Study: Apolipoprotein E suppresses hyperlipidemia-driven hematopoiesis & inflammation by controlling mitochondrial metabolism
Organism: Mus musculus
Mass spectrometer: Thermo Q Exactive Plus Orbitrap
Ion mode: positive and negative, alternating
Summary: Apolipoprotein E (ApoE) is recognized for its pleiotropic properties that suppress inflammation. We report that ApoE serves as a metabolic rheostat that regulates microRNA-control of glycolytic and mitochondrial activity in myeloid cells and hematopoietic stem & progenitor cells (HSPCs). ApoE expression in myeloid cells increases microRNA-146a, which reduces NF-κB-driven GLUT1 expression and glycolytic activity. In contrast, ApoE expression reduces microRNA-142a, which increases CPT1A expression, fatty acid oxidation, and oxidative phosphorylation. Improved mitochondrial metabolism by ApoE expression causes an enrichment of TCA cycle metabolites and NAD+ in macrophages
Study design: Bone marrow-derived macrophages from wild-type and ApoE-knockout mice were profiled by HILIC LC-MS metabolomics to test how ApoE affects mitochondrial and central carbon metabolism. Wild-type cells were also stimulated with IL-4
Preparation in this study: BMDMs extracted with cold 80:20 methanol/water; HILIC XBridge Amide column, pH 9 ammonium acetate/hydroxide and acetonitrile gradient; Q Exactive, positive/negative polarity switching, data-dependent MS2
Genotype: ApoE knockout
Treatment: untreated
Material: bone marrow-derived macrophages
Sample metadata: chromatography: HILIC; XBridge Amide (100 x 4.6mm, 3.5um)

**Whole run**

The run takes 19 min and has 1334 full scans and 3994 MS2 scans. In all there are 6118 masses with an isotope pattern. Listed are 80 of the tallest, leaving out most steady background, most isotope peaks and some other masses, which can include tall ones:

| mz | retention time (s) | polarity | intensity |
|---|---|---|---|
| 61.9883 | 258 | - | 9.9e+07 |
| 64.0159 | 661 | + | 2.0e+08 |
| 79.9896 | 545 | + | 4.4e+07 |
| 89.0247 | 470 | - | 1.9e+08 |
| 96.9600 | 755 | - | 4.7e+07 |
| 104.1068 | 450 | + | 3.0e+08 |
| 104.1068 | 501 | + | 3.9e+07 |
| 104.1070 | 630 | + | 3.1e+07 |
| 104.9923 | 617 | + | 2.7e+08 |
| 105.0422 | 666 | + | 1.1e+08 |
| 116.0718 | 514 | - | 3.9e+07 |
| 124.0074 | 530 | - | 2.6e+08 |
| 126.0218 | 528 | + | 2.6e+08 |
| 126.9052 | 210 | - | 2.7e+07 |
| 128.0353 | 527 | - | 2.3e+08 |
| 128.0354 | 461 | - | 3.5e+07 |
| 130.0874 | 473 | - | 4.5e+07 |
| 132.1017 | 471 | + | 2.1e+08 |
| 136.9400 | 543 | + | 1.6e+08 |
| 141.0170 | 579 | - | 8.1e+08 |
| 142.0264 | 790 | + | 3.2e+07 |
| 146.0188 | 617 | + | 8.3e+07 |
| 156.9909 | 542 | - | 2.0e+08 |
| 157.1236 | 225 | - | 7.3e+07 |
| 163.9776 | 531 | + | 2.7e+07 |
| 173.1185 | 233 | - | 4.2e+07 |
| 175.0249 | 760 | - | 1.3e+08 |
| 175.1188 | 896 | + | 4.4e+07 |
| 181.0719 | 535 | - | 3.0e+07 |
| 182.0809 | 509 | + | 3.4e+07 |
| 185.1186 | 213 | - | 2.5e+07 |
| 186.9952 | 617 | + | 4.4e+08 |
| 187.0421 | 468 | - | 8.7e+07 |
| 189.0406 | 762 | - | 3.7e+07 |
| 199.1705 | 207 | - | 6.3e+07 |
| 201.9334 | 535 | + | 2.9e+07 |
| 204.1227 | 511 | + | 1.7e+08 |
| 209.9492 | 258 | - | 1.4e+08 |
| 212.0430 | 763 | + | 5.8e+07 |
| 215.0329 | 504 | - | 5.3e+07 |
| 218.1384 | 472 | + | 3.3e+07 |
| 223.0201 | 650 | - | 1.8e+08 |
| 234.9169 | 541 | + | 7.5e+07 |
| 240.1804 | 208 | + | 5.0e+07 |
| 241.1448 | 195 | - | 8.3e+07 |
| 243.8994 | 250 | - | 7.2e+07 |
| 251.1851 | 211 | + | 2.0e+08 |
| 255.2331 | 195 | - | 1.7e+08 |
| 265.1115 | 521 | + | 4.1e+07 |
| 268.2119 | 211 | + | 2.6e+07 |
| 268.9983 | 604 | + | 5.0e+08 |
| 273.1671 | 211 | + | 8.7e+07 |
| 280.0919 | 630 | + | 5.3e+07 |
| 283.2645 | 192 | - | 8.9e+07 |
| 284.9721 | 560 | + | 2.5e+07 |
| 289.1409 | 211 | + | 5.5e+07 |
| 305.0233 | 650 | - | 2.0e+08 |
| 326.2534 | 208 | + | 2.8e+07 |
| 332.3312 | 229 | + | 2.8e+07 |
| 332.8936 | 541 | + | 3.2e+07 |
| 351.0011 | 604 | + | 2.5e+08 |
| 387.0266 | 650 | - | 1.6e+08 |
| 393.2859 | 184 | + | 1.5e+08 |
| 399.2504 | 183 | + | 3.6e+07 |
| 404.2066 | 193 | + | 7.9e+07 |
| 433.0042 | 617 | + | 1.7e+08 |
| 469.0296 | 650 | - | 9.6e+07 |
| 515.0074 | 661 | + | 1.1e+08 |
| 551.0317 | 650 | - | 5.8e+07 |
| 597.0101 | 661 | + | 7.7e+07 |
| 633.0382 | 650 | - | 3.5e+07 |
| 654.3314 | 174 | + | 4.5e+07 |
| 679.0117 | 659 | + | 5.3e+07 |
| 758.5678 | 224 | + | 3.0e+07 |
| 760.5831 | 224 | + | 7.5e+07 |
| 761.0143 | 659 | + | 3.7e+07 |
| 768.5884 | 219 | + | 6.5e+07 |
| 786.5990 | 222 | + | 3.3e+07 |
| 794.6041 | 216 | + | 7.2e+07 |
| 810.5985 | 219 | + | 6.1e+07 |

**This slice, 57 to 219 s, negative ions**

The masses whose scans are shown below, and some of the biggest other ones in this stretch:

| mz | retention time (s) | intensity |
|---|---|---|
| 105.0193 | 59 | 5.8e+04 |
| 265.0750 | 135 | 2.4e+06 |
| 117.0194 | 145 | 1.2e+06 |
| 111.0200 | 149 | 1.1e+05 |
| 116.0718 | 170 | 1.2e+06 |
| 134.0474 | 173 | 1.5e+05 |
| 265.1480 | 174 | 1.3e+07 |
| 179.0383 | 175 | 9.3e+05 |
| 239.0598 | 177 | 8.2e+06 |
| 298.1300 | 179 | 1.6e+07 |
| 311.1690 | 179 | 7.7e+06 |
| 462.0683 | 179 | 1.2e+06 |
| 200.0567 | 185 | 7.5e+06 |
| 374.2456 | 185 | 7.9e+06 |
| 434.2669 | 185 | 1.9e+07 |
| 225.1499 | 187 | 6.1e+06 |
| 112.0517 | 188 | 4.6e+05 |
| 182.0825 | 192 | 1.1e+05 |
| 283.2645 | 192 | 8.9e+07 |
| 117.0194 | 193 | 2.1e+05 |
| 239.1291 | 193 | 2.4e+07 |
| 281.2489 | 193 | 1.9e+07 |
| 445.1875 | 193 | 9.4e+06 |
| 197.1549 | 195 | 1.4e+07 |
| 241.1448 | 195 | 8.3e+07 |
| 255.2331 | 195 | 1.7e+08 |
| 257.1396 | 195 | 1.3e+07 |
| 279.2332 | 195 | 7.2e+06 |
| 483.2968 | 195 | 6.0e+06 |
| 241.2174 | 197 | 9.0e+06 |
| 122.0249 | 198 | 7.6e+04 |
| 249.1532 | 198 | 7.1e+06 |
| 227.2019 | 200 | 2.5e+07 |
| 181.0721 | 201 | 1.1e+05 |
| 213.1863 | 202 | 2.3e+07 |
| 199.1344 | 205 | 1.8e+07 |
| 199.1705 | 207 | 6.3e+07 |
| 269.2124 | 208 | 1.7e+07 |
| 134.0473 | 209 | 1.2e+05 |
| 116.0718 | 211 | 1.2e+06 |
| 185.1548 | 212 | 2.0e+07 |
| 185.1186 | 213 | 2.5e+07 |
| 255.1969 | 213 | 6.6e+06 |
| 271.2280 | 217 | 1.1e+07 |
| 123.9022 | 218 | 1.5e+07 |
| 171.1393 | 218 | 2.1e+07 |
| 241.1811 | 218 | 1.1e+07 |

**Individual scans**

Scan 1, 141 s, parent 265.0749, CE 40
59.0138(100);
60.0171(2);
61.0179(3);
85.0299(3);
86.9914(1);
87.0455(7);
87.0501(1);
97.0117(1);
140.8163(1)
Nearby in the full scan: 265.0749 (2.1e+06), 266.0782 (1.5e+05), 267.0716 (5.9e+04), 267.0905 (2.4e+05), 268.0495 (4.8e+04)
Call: Ranked ion formulas (unconfirmed): C10H17O6S-, score 0.88; C13H14ClN2O2-, score 0.09. Top candidate: [M-H]- of C10H18O6S. Assuming C10H17O6S-: assigned ions: 87.0455 C4H7O2-, 59.0138 C2H3O2-. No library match.

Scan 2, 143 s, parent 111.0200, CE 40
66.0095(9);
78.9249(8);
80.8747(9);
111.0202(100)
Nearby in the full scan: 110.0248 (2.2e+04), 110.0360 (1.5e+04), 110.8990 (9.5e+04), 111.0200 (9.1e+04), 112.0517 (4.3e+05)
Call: Composition C4H3N2O2-; not identified further. The spectrum may be mixed.

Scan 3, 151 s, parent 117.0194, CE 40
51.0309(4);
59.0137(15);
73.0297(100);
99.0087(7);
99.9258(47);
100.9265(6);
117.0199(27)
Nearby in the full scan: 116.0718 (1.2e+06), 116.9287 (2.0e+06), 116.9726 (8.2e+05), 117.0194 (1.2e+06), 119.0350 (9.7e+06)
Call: [M-H]- of C4H6O4; a weak lead is Succinic acid, O=C(O)CCC(=O)O or something close to it. The spectrum may be mixed.
Candidates for C4H6O4 [M-H]-, with the chance of each: Succinic acid, O=C(O)CCC(=O)O, p=31%; something else, p=69%
Fragment ions: 59.0137 C2H3O2- (loss of C2H2O2); 73.0297 C3H5O2- (loss of CO2); 99.0087 C4H3O3- (loss of H2O); 117.0199 C4H5O4- precursor

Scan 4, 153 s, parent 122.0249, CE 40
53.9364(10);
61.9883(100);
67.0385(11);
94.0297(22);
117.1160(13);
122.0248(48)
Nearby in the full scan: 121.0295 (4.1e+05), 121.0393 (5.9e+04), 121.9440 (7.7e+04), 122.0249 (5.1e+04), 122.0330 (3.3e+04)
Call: Ion formula probably C6H4NO2-. This scan alone may not settle the call. Some main peaks are unassigned, so the spectrum may be mixed. The spectrum may be mixed.

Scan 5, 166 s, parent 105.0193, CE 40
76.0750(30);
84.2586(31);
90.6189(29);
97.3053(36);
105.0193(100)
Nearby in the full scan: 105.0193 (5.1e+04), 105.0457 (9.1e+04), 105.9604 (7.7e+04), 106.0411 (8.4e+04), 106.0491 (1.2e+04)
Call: Composition C3H5O4-; not identified further. This scan alone may not settle the call. The spectrum may be mixed.

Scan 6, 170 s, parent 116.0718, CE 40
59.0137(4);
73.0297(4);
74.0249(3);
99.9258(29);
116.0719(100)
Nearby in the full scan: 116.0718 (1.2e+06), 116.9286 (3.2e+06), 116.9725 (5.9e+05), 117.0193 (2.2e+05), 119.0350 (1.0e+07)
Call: Composition C5H10NO2-; not identified further.

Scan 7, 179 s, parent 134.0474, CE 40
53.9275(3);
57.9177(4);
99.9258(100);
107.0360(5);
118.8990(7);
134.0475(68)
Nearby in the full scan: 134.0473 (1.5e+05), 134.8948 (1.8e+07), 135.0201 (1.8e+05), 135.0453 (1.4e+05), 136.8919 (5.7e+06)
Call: Ion formula probably C5H4N5-. Some main peaks are unassigned, so the spectrum may be mixed.

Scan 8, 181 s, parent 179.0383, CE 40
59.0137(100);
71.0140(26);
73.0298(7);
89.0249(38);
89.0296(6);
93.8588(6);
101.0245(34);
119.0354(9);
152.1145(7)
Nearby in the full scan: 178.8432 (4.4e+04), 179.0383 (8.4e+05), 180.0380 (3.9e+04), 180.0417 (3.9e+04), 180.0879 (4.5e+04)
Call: Likely formula C6H12O4S ([M-H]-, ion C6H11O4S-). Likely class: Organooxygen compounds.
Candidates for C6H12O4S [M-H]-, with the chance of each: S5-methyl-5-thio-ribose, CSCC1OC(O)C(O)C1O, p=22%; 2-(hydroxymethyl)-5-methylsulfanyloxolane-3,4-diol, CSC1OC(CO)C(O)C1O, p=12%; 2-(hydroxymethyl)-5-sulfanyloxane-3,4-diol, OCC1OCC(S)C(O)C1O, p=3%; 2-(sulfanylmethyl)oxane-3,4,5-triol, OC1COC(CS)C(O)C1O (in silico), p=3%; something else, p=60%
Fragment ions: 59.0137 C2H3O2-; 71.0140 C3H3O2-; 73.0298 C3H5O2-; 89.0249 C3H5O3- (loss of C3H6OS); 101.0245 C4H5O3- (loss of C2H6OS); 119.0354 C4H7O4- (loss of C2H4S)

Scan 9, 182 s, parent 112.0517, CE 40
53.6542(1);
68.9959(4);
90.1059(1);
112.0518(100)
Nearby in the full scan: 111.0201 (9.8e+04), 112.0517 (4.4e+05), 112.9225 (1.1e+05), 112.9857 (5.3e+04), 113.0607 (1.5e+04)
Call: Ion formula probably C4H6N3O-. This scan alone may not settle the call.

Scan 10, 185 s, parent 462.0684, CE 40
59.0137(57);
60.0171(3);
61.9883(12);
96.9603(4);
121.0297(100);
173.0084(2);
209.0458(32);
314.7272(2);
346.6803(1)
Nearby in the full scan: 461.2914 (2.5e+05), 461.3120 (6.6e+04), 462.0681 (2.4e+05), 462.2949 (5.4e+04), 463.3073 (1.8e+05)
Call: Low-mass fragments fit 59.0137 C2H3O2-. Ranked ion formulas (unconfirmed): C21H20NO7S2-, score 0.10. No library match.

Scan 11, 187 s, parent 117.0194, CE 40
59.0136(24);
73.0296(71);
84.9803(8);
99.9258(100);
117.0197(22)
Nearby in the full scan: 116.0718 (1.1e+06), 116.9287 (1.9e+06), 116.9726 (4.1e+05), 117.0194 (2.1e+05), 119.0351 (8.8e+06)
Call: Composition C4H5O4-; not identified further. The spectrum may be mixed.

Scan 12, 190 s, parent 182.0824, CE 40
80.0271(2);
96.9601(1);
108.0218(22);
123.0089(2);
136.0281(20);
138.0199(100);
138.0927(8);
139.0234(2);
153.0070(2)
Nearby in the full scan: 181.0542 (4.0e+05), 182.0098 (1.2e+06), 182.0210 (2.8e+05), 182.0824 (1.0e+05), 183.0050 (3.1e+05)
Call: Ion formula probably C9H12NO3-. The spectrum may be mixed.
Fragment ions: 108.0218 C6H4O2-•; 138.0199 C6H4NO3- (loss of C3H8); 138.0927 C8H12NO- (loss of CO2)

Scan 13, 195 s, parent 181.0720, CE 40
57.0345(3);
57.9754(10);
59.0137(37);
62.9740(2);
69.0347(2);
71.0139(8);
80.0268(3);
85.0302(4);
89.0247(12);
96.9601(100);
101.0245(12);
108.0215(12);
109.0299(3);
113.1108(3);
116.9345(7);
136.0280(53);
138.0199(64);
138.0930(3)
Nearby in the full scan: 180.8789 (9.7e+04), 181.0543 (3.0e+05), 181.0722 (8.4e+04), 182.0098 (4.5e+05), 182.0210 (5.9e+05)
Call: Ion formula probably C6H13O6-. Some main peaks are unassigned, so the spectrum may be mixed. The spectrum may be mixed.

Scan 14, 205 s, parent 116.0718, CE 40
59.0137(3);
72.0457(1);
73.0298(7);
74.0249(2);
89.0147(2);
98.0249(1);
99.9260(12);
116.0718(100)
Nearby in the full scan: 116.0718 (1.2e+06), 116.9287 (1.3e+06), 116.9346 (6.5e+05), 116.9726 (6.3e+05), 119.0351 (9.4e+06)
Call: Composition C5H10NO2-; not identified further.

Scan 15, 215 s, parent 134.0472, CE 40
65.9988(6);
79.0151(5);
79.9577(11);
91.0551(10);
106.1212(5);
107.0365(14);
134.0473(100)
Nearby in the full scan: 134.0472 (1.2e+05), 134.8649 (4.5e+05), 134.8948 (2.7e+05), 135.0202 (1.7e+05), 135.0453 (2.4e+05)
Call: Composition C5H4N5-; not identified further.

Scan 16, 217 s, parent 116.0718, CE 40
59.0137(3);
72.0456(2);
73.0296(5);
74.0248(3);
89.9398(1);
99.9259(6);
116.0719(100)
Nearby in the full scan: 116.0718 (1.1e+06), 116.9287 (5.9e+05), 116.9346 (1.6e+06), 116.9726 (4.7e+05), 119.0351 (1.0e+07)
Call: Composition C5H10NO2-; not identified further. Likely class: Carboxylic acids and derivatives.
Fragment ions: 59.0137 C2H3O2- (loss of C3H7N); 72.0456 C3H6NO- (loss of C2H4O); 73.0296 C3H5O2- (loss of C2H5N); 74.0248 C2H4NO2- (loss of C3H6); 116.0719 C5H10NO2- precursor

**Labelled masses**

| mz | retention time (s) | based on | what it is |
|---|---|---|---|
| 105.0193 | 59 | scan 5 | probably C3H5O4- (the spectrum may be mixed) |
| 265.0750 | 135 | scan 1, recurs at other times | unknown (perhaps background, or a peak's tail) |
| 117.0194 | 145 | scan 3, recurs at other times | tentatively Succinic acid or an isomer, C4H6O4 [M-H]- (the spectrum may be mixed) (perhaps background, or a peak's tail) |
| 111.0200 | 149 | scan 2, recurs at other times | probably C4H3N2O2- (the spectrum may be mixed) (perhaps background, or a peak's tail) |
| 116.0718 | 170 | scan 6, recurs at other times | probably C5H10NO2- (perhaps background, or a peak's tail) |
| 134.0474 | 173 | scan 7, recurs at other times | tentatively C5H4N5- (the spectrum may be mixed) (perhaps background, or a peak's tail) |
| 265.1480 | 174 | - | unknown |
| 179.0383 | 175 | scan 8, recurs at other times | probably C6H12O4S [M-H]- (perhaps background, or a peak's tail) |
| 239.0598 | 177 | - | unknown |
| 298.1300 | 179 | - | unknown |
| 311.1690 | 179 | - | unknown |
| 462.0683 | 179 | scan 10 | unknown |
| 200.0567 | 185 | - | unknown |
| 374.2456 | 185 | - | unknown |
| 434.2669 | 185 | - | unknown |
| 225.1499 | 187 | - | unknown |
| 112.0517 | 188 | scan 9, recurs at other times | tentatively C4H6N3O- (perhaps background, or a peak's tail) |
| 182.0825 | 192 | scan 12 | tentatively C9H12NO3- (the spectrum may be mixed) |
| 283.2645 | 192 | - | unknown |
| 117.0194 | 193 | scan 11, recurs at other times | probably C4H5O4- (the spectrum may be mixed) (perhaps background, or a peak's tail) |
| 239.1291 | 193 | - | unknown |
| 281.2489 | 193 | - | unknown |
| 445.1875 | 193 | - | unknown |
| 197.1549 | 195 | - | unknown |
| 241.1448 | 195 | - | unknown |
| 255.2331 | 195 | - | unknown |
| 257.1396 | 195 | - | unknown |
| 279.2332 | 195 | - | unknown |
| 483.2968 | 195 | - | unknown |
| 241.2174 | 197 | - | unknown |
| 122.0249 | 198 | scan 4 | tentatively C6H4NO2- (the spectrum may be mixed) |
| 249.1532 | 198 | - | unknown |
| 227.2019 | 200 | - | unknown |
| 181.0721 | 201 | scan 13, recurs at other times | tentatively C6H13O6- (the spectrum may be mixed) (perhaps background, or a peak's tail) |
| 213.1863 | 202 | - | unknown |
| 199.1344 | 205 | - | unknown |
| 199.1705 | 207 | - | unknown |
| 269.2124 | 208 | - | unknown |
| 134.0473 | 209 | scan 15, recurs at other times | probably C5H4N5- (perhaps background, or a peak's tail) |
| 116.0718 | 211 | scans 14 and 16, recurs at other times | probably C5H10NO2- (perhaps background, or a peak's tail) |
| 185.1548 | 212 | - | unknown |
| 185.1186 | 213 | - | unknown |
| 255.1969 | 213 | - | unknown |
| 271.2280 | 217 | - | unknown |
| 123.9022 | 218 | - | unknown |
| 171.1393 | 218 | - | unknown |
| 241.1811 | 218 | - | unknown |